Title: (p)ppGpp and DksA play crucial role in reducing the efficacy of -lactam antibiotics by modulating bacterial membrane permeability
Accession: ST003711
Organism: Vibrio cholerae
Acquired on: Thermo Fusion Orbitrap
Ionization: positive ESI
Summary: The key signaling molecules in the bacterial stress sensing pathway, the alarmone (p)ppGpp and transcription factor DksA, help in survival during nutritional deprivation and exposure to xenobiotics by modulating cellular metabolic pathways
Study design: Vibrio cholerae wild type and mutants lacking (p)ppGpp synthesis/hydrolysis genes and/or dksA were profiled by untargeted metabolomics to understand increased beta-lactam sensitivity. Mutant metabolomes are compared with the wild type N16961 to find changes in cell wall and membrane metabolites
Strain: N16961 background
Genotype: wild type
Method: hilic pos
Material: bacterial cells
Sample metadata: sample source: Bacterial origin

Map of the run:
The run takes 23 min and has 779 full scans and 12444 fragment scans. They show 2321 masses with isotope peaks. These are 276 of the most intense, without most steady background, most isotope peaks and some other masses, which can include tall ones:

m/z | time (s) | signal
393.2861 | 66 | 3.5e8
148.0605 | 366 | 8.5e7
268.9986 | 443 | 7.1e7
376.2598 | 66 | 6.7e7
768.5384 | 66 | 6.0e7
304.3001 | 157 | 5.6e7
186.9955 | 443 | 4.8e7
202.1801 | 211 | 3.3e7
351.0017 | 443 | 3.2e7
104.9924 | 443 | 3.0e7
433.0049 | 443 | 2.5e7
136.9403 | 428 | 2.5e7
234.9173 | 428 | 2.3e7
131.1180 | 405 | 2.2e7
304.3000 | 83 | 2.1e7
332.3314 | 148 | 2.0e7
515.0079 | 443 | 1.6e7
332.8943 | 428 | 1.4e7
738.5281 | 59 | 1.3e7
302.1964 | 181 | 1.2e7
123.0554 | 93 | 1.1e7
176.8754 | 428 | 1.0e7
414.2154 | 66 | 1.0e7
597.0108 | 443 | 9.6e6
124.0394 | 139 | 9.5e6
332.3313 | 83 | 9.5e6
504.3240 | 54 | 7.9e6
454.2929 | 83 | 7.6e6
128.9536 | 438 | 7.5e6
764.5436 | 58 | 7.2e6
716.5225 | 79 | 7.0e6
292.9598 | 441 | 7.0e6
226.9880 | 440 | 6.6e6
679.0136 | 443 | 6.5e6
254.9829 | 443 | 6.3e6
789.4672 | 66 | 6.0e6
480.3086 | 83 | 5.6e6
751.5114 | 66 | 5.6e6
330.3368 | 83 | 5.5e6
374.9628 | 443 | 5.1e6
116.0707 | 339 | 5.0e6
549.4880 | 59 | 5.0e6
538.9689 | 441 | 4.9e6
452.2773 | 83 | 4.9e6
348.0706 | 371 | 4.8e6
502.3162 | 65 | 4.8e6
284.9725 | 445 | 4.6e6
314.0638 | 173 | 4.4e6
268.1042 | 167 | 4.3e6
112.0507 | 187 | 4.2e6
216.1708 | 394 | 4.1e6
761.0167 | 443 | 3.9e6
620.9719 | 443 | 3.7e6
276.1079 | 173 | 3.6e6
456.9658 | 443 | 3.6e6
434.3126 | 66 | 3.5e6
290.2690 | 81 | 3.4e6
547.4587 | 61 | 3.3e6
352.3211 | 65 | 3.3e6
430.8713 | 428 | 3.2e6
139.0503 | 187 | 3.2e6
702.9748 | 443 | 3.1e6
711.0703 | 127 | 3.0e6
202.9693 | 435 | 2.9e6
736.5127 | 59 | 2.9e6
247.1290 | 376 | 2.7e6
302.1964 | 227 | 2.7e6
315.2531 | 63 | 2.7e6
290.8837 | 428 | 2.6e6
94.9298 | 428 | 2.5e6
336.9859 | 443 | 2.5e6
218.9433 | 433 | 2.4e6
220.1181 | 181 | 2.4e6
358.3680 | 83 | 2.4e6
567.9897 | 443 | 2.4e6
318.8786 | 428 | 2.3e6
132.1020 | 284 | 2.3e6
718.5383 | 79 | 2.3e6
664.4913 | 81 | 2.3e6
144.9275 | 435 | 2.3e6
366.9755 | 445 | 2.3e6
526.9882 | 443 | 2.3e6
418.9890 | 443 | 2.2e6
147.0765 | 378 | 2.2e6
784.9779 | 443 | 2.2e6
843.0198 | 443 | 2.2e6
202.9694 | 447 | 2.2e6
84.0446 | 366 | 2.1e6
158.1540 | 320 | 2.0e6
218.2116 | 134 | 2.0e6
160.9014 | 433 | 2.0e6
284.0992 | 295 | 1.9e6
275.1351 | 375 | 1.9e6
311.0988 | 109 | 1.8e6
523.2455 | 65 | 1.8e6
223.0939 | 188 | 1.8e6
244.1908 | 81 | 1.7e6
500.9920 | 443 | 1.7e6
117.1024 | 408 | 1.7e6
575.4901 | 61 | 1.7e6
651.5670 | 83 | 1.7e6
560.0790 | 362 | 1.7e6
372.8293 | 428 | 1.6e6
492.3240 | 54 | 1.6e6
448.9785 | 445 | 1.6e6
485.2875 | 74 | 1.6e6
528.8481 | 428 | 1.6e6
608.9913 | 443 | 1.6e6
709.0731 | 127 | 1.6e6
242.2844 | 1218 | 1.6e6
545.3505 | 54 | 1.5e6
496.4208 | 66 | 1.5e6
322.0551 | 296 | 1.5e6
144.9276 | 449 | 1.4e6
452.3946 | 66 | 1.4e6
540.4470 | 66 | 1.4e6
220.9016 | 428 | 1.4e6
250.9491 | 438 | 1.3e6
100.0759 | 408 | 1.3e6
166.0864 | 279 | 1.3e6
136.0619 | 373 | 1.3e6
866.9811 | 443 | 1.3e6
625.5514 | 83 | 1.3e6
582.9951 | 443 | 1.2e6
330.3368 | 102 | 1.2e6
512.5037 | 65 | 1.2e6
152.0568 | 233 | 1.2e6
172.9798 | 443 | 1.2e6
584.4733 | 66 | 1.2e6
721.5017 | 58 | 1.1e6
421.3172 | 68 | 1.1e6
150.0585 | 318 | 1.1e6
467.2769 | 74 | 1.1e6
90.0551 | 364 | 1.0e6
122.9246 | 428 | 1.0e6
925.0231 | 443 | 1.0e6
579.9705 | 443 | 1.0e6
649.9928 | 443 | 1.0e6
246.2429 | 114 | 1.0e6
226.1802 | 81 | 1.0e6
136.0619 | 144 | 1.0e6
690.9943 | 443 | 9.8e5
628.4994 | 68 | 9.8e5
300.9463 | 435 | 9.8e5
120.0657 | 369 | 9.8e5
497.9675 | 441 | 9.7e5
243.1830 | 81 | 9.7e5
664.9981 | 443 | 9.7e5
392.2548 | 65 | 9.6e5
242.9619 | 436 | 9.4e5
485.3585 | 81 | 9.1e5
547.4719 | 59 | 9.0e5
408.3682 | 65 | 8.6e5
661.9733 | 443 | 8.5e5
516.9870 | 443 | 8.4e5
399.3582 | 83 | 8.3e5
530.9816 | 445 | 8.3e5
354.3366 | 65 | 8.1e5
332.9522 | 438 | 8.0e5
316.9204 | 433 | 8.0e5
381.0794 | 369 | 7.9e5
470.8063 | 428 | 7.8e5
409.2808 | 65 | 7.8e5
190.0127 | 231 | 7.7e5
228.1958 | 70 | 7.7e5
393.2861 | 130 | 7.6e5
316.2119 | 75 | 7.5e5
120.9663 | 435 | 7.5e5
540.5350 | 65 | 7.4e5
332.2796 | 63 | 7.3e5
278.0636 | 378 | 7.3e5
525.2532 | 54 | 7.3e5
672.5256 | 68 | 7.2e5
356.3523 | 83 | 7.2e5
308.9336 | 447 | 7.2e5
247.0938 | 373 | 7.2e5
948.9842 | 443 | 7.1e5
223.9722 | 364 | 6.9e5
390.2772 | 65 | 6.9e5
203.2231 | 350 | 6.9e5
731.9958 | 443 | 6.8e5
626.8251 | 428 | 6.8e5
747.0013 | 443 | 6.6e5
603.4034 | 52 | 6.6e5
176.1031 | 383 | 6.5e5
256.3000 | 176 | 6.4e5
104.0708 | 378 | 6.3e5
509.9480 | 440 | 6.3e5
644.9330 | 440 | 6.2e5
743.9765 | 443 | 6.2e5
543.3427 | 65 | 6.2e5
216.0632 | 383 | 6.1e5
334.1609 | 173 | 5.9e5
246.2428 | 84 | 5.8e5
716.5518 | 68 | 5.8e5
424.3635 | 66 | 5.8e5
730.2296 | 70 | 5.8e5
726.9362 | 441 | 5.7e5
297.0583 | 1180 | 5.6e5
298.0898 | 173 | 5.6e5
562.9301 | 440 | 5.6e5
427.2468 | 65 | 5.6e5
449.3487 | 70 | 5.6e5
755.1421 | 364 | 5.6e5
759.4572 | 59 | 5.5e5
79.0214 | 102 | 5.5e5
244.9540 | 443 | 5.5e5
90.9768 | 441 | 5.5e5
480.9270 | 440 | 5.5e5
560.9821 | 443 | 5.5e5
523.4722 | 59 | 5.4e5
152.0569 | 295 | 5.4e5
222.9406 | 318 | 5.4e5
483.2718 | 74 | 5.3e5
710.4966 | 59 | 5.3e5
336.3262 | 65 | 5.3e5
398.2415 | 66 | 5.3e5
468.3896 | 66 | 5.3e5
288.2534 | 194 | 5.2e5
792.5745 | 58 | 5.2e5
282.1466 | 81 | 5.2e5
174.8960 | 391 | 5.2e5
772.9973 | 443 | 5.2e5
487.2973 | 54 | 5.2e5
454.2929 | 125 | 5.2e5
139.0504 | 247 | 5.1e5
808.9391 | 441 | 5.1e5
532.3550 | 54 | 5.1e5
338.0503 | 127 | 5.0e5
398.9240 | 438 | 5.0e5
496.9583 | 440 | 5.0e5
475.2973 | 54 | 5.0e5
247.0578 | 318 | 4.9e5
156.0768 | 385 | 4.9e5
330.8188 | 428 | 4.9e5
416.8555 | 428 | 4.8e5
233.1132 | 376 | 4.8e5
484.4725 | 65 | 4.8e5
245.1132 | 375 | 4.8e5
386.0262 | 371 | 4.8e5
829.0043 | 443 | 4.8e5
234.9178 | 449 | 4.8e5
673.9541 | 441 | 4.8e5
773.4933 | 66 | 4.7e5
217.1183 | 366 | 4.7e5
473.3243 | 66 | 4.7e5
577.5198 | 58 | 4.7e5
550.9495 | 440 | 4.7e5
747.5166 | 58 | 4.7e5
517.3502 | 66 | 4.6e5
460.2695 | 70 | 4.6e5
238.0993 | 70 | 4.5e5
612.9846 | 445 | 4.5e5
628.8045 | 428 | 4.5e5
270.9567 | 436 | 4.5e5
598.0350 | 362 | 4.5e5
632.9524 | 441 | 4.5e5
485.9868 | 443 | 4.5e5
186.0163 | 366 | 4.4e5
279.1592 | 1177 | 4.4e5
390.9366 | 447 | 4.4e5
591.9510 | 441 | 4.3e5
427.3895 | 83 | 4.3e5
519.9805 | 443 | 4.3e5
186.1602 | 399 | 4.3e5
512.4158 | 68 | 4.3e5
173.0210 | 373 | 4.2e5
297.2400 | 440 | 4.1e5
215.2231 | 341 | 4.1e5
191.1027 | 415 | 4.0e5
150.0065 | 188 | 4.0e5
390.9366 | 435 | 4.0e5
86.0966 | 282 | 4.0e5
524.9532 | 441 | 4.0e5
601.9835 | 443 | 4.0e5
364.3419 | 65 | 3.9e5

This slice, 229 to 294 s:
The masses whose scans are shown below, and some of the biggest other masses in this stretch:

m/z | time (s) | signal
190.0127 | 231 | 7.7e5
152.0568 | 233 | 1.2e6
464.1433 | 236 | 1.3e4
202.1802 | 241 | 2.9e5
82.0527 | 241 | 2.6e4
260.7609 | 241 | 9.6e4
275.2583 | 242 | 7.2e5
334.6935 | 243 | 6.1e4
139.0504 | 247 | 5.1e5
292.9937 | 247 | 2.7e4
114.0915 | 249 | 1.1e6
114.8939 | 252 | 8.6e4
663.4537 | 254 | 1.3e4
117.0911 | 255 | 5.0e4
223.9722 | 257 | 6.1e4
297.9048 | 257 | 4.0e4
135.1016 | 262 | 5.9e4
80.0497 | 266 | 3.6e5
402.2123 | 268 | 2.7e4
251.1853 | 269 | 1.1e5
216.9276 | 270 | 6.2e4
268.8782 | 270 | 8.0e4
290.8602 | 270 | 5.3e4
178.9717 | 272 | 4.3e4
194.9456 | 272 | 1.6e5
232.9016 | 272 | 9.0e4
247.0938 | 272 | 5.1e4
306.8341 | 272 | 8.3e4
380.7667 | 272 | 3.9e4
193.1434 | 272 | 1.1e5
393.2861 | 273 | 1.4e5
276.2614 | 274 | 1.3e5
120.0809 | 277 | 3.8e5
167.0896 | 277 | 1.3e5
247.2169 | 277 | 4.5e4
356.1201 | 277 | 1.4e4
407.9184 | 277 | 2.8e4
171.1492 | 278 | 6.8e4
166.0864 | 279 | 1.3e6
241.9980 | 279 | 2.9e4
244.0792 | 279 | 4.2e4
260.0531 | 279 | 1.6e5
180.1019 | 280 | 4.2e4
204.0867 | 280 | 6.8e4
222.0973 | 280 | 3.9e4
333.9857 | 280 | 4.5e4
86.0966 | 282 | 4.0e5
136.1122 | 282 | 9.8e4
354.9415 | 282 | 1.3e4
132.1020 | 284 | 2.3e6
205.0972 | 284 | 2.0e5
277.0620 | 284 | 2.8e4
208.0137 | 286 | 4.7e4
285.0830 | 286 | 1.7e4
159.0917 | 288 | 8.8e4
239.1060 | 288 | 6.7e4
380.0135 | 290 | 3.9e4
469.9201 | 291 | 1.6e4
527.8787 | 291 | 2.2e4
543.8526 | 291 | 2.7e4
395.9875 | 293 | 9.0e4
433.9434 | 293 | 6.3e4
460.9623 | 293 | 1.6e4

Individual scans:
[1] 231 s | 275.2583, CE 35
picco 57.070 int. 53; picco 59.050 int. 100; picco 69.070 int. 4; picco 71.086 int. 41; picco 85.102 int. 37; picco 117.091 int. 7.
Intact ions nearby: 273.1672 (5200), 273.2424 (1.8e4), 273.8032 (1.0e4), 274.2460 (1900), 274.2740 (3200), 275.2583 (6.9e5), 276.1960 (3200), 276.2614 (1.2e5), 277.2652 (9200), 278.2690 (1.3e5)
Ion C16H35O3+, likely [M+H]+ of C16H34O3; structure open.
Annotated peaks: 57.070 = C4H9+; 59.050 = C3H7O+; 69.070 = C5H9+; 71.086 = C5H11+; 85.102 = C6H13+ loss of C10H22O3; 117.091 = C6H13O2+ loss of C10H22O
Possible structures for C16H34O3 [M+H]+ (probability): 1-(1-decoxypropan-2-yloxy)propan-2-ol, CCCCCCCCCCOCC(C)OCC(C)O, p=0.11; CC(C)CCCC(C)CCOCC(C)OCC(C)O (in silico), p=0.08; none of these, p=0.81

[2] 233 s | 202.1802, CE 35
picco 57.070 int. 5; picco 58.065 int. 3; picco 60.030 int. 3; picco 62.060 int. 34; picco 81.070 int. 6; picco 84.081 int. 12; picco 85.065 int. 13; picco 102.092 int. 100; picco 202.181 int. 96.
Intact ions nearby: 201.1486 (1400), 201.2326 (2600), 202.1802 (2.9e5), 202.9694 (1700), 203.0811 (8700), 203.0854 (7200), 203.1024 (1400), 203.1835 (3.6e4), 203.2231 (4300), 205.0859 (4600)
[M+H]+, C11H23NO2, OCCN1C(C)(C)CC(O)CC1(C)C, 4-Hydroxy-1-(2-hydroxyethyl)-2,2,6,6-tetramethylpiperidine [level 2].
Annotated peaks: 57.070 = C4H9+ loss of C7H15NO2; 58.065 = C3H8N+ loss of C8H16O2; 62.060 = C2H8NO+ loss of C9H16O; 81.070 = C6H9+; 84.081 = C5H10N+ tetrahydropyridinium (piperidine type); 85.065 = C5H9O+ loss of C6H15NO; 102.092 = C5H12NO+ loss of C6H12O; 202.181 = precursor

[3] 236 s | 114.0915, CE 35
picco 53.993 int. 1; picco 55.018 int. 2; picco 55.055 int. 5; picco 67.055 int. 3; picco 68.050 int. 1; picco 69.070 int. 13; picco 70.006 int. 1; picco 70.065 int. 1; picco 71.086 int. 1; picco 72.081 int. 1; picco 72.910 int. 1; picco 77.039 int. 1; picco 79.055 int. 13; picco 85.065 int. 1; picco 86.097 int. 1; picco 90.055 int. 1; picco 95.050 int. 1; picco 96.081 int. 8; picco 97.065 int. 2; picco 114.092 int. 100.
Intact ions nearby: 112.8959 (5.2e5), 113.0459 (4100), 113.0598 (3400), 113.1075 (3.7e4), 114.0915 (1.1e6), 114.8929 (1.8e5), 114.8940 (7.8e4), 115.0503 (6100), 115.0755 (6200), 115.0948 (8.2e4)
Composition C6H12NO+; not identified further.
Annotated peaks: 55.018 = C3H3O+ loss of C3H9N; 55.055 = C4H7+ loss of C2H5NO; 67.055 = C5H7+ loss of CH5NO; 68.050 = C4H6N+ loss of C2H6O; 69.070 = C5H9+ loss of CH3NO; 70.065 = C4H8N+ loss of C2H4O; 71.086 = C5H11+ loss of HNCO; 72.081 = C4H10N+ loss of C2H2O; 79.055 = C6H7+ loss of H2O + NH3; 86.097 = C5H12N+ loss of CO; 96.081 = C6H10N+ loss of H2O; 97.065 = C6H9O+ loss of NH3; 114.092 = precursor

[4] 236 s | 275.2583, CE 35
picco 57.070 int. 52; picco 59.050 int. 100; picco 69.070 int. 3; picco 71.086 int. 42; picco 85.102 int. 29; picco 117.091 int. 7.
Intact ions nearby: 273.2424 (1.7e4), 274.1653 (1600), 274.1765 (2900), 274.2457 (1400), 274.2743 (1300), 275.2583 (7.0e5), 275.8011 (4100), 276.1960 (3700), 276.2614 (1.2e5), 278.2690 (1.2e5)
Ion C16H35O3+, likely [M+H]+ of C16H34O3; structure open.
Annotated peaks: 57.070 = C4H9+; 59.050 = C3H7O+; 71.086 = C5H11+; 85.102 = C6H13+ loss of C10H22O3; 117.091 = C6H13O2+ loss of C10H22O
Possible structures for C16H34O3 [M+H]+ (probability): 1-(1-decoxypropan-2-yloxy)propan-2-ol, CCCCCCCCCCOCC(C)OCC(C)O, p=0.11; CC(C)CCCC(C)CCOCC(C)OCC(C)O (in silico), p=0.08; none of these, p=0.81

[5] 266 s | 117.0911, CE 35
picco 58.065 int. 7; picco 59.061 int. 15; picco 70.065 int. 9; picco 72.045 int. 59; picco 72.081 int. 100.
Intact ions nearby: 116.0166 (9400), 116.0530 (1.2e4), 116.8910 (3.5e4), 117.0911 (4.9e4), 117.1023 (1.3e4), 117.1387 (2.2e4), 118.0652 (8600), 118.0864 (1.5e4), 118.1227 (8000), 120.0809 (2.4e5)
Tentative composition C6H13O2+. Possibly formed in the source. Some main peaks are unassigned, so the spectrum may be mixed. The spectrum may be mixed.

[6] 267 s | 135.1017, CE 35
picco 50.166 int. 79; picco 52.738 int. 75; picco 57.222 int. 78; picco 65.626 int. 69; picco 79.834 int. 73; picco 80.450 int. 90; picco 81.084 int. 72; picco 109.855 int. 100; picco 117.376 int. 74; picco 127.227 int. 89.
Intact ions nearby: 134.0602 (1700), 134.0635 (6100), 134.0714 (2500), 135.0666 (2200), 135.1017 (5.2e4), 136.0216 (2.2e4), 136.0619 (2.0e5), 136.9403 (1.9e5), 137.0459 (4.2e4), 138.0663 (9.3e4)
Composition C6H15O3+; not identified further. This scan alone may not settle the call. Some main peaks are unassigned, so the spectrum may be mixed.

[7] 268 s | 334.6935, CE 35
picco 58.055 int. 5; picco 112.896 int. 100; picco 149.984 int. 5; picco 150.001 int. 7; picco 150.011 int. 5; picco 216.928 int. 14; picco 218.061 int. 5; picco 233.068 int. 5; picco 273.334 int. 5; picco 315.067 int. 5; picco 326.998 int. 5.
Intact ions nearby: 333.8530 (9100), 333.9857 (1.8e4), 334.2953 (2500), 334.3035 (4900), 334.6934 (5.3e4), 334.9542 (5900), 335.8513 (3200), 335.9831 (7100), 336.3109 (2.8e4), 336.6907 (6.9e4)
Reads as inorganic or metal-containing ion. This scan alone may not settle the call.

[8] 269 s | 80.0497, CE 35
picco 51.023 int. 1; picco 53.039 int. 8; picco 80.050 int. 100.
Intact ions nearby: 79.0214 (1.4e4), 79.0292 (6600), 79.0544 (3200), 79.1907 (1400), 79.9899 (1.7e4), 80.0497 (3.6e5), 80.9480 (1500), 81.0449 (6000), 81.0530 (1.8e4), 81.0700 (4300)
Composition C5H6N+; not identified further.
Annotated peaks: 51.023 = C4H3+ loss of CH3N; 53.039 = C4H5+ loss of HCN; 80.050 = precursor

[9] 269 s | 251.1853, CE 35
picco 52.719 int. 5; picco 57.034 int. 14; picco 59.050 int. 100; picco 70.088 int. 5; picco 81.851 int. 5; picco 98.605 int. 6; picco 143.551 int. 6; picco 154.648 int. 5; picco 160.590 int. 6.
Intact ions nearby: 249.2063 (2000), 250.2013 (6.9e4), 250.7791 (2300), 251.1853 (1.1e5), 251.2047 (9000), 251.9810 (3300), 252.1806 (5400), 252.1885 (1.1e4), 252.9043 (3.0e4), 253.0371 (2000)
Tentative composition C12H27O5+.
Annotated peaks: 57.034 = C3H5O+; 59.050 = C3H7O+ loss of C9H20O4
Possible structures for C12H26O5 [M+H]+ (probability): Tetrapropylene glycol, CC(O)COC(C)COC(C)COC(C)CO, p=0.40; CC(O)COC(C)COCC(C)OCC(C)O, p=0.16; CCC(O)OC(C)COCC(C)OC(O)CC, p=0.06; none of these, p=0.38

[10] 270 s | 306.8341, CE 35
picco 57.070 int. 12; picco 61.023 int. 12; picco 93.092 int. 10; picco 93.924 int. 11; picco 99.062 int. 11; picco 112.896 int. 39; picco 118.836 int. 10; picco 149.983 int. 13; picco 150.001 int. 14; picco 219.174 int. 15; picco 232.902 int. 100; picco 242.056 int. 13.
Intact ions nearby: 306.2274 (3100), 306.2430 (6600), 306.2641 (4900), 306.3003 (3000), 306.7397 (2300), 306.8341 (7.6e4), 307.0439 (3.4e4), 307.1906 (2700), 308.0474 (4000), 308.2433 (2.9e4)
Reads as inorganic or metal-containing ion. This scan alone may not settle the call.

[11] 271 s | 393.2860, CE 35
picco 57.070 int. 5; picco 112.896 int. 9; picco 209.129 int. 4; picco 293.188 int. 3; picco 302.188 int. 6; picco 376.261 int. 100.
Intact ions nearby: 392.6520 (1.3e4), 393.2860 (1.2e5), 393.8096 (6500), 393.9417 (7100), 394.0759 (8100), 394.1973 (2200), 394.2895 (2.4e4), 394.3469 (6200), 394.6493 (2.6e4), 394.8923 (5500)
Tentatively CC(C)(C)C(=O)Nc1cc(NC(=O)C(C)(C)C)cc(NC(=O)C(C)(C)C)c1 or a related isomer (C21H33N3O3, [M+NH4]+).
Annotated peaks: 57.070 = C4H9+; 376.261 = C21H34N3O3+ loss of NH3
Possible structures for C21H33N3O3 [M+NH4]+ (probability): CC(C)(C)C(=O)Nc1cc(NC(=O)C(C)(C)C)cc(NC(=O)C(C)(C)C)c1, p=0.36; none of these, p=0.64

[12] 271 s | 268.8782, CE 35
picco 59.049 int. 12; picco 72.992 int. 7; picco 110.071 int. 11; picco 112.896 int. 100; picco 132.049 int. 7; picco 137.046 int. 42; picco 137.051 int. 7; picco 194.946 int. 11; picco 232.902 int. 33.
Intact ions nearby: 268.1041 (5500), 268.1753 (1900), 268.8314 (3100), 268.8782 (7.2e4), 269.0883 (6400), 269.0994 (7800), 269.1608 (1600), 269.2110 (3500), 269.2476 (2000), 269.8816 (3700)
Reads as inorganic or metal-containing ion.

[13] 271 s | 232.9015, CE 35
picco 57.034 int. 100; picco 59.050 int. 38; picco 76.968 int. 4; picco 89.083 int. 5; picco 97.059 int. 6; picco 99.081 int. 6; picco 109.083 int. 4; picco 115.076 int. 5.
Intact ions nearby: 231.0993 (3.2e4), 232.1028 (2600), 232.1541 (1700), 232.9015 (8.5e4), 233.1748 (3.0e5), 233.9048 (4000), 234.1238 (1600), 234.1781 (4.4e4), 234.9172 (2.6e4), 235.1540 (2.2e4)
Formula: undetermined. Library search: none. The spectrum may be mixed.

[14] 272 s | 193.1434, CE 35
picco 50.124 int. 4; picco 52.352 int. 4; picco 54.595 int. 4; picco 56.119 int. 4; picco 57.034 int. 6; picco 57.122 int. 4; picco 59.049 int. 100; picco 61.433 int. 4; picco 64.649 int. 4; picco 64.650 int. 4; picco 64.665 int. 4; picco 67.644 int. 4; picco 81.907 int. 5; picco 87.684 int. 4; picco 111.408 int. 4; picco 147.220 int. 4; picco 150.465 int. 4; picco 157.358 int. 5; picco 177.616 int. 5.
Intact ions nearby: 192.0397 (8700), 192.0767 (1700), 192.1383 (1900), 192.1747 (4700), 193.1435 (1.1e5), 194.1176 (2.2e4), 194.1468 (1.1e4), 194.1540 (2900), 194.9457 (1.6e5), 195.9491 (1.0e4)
Composition C9H21O4+; not identified further.
Annotated peaks: 57.034 = C3H5O+; 59.049 = C3H7O+ loss of C6H14O3

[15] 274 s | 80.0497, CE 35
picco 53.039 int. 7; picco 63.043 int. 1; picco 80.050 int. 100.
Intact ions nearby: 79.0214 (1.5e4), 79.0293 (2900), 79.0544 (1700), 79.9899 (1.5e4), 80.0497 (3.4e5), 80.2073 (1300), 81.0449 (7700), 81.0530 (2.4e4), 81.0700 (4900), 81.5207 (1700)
Composition C5H6N+; not identified further. This scan alone may not settle the call.
Annotated peaks: 53.039 = C4H5+ loss of HCN; 80.050 = precursor

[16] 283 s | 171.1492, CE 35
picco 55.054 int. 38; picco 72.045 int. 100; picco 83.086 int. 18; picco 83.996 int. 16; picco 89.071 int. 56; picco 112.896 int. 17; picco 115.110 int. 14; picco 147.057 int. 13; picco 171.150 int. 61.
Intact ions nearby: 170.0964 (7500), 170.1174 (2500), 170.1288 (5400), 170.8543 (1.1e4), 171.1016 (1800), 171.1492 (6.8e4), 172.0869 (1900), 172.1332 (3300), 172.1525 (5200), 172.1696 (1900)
[M+H]+ of C9H18N2O; best candidate, uncertain: 3-Cyclohexyl-1,1-dimethylurea, CN(C)C(=O)NC1CCCCC1.
Annotated peaks: 55.054 = C4H7+ loss of C5H12N2O; 72.045 = C3H6NO+ loss of C6H13N; 83.086 = C6H11+ loss of C3H8N2O; 89.071 = C3H9N2O+ loss of C6H10; 171.150 = precursor
Possible structures for C9H18N2O [M+H]+ (probability): 3-Cyclohexyl-1,1-dimethylurea, CN(C)C(=O)NC1CCCCC1, p=0.59; N,N,4,4,6-pentamethyl-5,6-dihydro-1,3-oxazin-2-amine, CC1CC(C)(C)N=C(N(C)C)O1, p=0.05; none of these, p=0.36

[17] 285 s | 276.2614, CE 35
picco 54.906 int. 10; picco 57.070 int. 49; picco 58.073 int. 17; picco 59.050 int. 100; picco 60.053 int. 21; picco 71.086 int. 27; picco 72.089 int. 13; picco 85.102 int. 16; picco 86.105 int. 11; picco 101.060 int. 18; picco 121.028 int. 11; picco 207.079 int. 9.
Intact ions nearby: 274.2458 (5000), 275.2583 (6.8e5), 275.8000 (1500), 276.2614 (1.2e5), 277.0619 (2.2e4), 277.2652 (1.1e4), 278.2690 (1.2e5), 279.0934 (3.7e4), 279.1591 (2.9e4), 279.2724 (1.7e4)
Ion C16H35O3+, likely [M+H]+ of C16H34O3; structure open. What was isolated is the M+1 isotope of that ion.

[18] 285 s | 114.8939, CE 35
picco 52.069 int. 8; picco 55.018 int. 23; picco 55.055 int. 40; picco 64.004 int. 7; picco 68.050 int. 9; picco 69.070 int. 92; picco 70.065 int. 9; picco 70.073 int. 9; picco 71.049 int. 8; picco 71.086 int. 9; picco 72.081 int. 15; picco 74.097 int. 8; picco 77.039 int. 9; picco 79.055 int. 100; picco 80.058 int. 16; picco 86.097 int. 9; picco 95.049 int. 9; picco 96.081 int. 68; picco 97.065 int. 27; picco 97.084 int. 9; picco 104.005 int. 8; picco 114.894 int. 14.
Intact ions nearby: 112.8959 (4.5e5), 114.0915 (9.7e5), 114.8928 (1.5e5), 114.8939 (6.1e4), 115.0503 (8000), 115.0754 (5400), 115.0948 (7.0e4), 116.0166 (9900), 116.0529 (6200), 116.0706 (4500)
Formula: undetermined. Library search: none. The spectrum may be mixed.

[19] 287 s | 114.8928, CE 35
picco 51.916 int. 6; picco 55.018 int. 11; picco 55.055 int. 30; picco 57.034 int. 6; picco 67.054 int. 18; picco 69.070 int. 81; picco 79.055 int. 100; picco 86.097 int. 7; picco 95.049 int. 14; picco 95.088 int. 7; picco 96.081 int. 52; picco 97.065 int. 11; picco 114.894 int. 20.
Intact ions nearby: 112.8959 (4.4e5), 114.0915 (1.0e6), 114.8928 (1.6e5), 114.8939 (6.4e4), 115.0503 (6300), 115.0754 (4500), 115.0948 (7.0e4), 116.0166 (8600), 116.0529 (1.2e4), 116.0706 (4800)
Formula: undetermined. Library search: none. The spectrum may be mixed.

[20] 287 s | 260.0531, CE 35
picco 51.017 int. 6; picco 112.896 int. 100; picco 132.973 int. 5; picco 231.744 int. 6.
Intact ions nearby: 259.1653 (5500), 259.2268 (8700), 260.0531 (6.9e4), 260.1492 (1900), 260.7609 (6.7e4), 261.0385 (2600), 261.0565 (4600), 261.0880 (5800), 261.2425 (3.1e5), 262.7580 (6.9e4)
Tentative composition C6H15NO8P+. Some main peaks are unassigned, so the spectrum may be mixed. The spectrum may be mixed.

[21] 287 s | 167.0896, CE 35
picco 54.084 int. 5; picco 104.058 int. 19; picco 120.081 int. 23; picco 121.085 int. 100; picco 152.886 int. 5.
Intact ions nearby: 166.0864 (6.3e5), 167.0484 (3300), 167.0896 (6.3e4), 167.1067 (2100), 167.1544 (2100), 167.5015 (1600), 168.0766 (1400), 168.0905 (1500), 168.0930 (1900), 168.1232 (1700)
Composition C9H12NO2+; not identified further. What was isolated is the M+1 isotope of that ion.

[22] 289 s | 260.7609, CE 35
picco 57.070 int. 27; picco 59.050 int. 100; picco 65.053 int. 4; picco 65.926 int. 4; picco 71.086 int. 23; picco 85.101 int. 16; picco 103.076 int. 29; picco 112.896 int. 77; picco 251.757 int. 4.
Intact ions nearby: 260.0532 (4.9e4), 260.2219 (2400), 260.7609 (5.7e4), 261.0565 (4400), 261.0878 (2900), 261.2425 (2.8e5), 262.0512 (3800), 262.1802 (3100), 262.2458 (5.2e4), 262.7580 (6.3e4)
Small ions: 59.050 C3H7O+, 57.070 C4H9+. Formula: undetermined. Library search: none. The spectrum may be mixed.

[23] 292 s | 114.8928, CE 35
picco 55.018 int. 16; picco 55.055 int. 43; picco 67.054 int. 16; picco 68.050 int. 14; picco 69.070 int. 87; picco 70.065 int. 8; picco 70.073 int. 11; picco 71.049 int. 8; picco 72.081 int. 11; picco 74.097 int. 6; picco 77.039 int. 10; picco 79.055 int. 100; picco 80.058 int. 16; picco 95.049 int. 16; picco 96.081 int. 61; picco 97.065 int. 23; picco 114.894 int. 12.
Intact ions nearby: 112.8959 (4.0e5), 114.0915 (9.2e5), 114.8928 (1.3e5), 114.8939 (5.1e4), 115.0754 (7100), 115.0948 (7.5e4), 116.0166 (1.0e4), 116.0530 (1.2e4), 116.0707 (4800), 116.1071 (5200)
Formula: undetermined. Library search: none. The spectrum may be mixed.

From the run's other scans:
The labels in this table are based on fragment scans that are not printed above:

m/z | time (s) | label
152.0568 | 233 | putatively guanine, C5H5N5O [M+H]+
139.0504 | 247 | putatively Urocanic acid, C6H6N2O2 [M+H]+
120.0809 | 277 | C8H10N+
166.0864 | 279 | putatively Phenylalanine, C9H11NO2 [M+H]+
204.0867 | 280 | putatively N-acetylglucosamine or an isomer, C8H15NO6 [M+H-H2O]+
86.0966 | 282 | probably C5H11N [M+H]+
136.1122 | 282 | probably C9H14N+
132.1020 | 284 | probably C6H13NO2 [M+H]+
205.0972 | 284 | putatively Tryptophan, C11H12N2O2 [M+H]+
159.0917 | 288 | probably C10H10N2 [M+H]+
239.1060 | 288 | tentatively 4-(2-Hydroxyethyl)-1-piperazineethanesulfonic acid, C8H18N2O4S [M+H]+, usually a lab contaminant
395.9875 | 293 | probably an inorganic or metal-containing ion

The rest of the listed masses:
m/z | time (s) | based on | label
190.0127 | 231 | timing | probably [M+K]+ of the molecule that gives 152.0568 (putatively guanine)
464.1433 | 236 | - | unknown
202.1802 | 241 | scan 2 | putatively 4-Hydroxy-1-(2-hydroxyethyl)-2,2,6,6-tetramethylpiperidine, C11H23NO2 [M+H]+, usually a lab contaminant
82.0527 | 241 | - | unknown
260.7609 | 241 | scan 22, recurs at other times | unknown (perhaps background, or a peak's tail)
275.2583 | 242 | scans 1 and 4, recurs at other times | probably C16H34O3 [M+H]+ (perhaps background, or a peak's tail)
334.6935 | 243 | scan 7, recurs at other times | probably an inorganic or metal-containing ion (perhaps background, or a peak's tail)
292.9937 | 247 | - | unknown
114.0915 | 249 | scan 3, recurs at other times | C6H12NO+ (perhaps background, or a peak's tail)
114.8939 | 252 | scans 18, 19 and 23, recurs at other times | unknown (perhaps background, or a peak's tail)
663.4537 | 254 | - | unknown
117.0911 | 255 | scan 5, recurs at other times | tentatively C6H13O2+ (the spectrum may be mixed) (perhaps background, or a peak's tail)
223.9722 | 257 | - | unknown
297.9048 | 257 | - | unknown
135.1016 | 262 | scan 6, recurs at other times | probably C6H15O3+ (the spectrum may be mixed) (perhaps background, or a peak's tail)
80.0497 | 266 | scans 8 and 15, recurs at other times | C5H6N+ (perhaps background, or a peak's tail)
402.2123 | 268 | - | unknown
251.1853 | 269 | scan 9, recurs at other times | tentatively C12H27O5+ (perhaps background, or a peak's tail)
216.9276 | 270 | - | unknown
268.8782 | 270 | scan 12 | probably an inorganic or metal-containing ion
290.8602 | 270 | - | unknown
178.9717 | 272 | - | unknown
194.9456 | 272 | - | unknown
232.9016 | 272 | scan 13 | unknown
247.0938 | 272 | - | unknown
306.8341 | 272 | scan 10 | probably an inorganic or metal-containing ion
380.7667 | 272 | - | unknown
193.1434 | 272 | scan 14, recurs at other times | C9H21O4+ (perhaps background, or a peak's tail)
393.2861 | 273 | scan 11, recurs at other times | tentatively CC(C)(C)C(=O)Nc1cc(NC(=O)C(C)(C)C)cc(NC(=O)C(C)(C)C)c1 or an isomer, C21H33N3O3 [M+NH4]+, usually a lab contaminant (perhaps background, or a peak's tail)
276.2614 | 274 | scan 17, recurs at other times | perhaps an isotope peak of C16H35O3+ (perhaps background, or a peak's tail)
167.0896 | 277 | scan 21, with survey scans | probably an isotope peak of 166.0864
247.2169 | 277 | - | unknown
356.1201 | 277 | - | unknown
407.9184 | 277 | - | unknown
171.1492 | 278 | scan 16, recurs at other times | tentatively 3-Cyclohexyl-1,1-dimethylurea, C9H18N2O [M+H]+ (perhaps background, or a peak's tail)
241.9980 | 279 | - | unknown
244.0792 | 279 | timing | probably [M+Na]+ of the molecule that gives 204.0867 (putatively N-acetylglucosamine or an isomer)
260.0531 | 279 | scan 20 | tentatively C6H15NO8P+ (the spectrum may be mixed)
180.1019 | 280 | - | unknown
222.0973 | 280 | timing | probably [M+H]+ of the molecule that gives 204.0867 (putatively N-acetylglucosamine or an isomer)
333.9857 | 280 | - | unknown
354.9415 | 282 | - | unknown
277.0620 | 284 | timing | probably [M+K]+ of the molecule that gives 239.1060 (C8H18N2O4S), usually a lab contaminant
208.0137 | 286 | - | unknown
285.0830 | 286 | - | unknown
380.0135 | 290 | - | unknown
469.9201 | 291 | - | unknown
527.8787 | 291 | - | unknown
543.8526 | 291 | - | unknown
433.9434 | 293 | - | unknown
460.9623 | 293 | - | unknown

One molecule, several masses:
- At 233 s, 2 masses probably come from one molecule, putatively guanine (C5H5N5O): 152.0568 [M+H]+ and 190.0127 [M+K]+.
- At 280 s, 3 masses probably come from one molecule, putatively N-acetylglucosamine or an isomer (C8H15NO6): 204.0867 [M+H-H2O]+, 222.0973 [M+H]+ and 244.0792 [M+Na]+.
- At 288 s, 2 masses probably come from one molecule, tentatively 4-(2-Hydroxyethyl)-1-piperazineethanesulfonic acid (C8H18N2O4S), usually a lab contaminant: 239.1060 [M+H]+ and 277.0620 [M+K]+.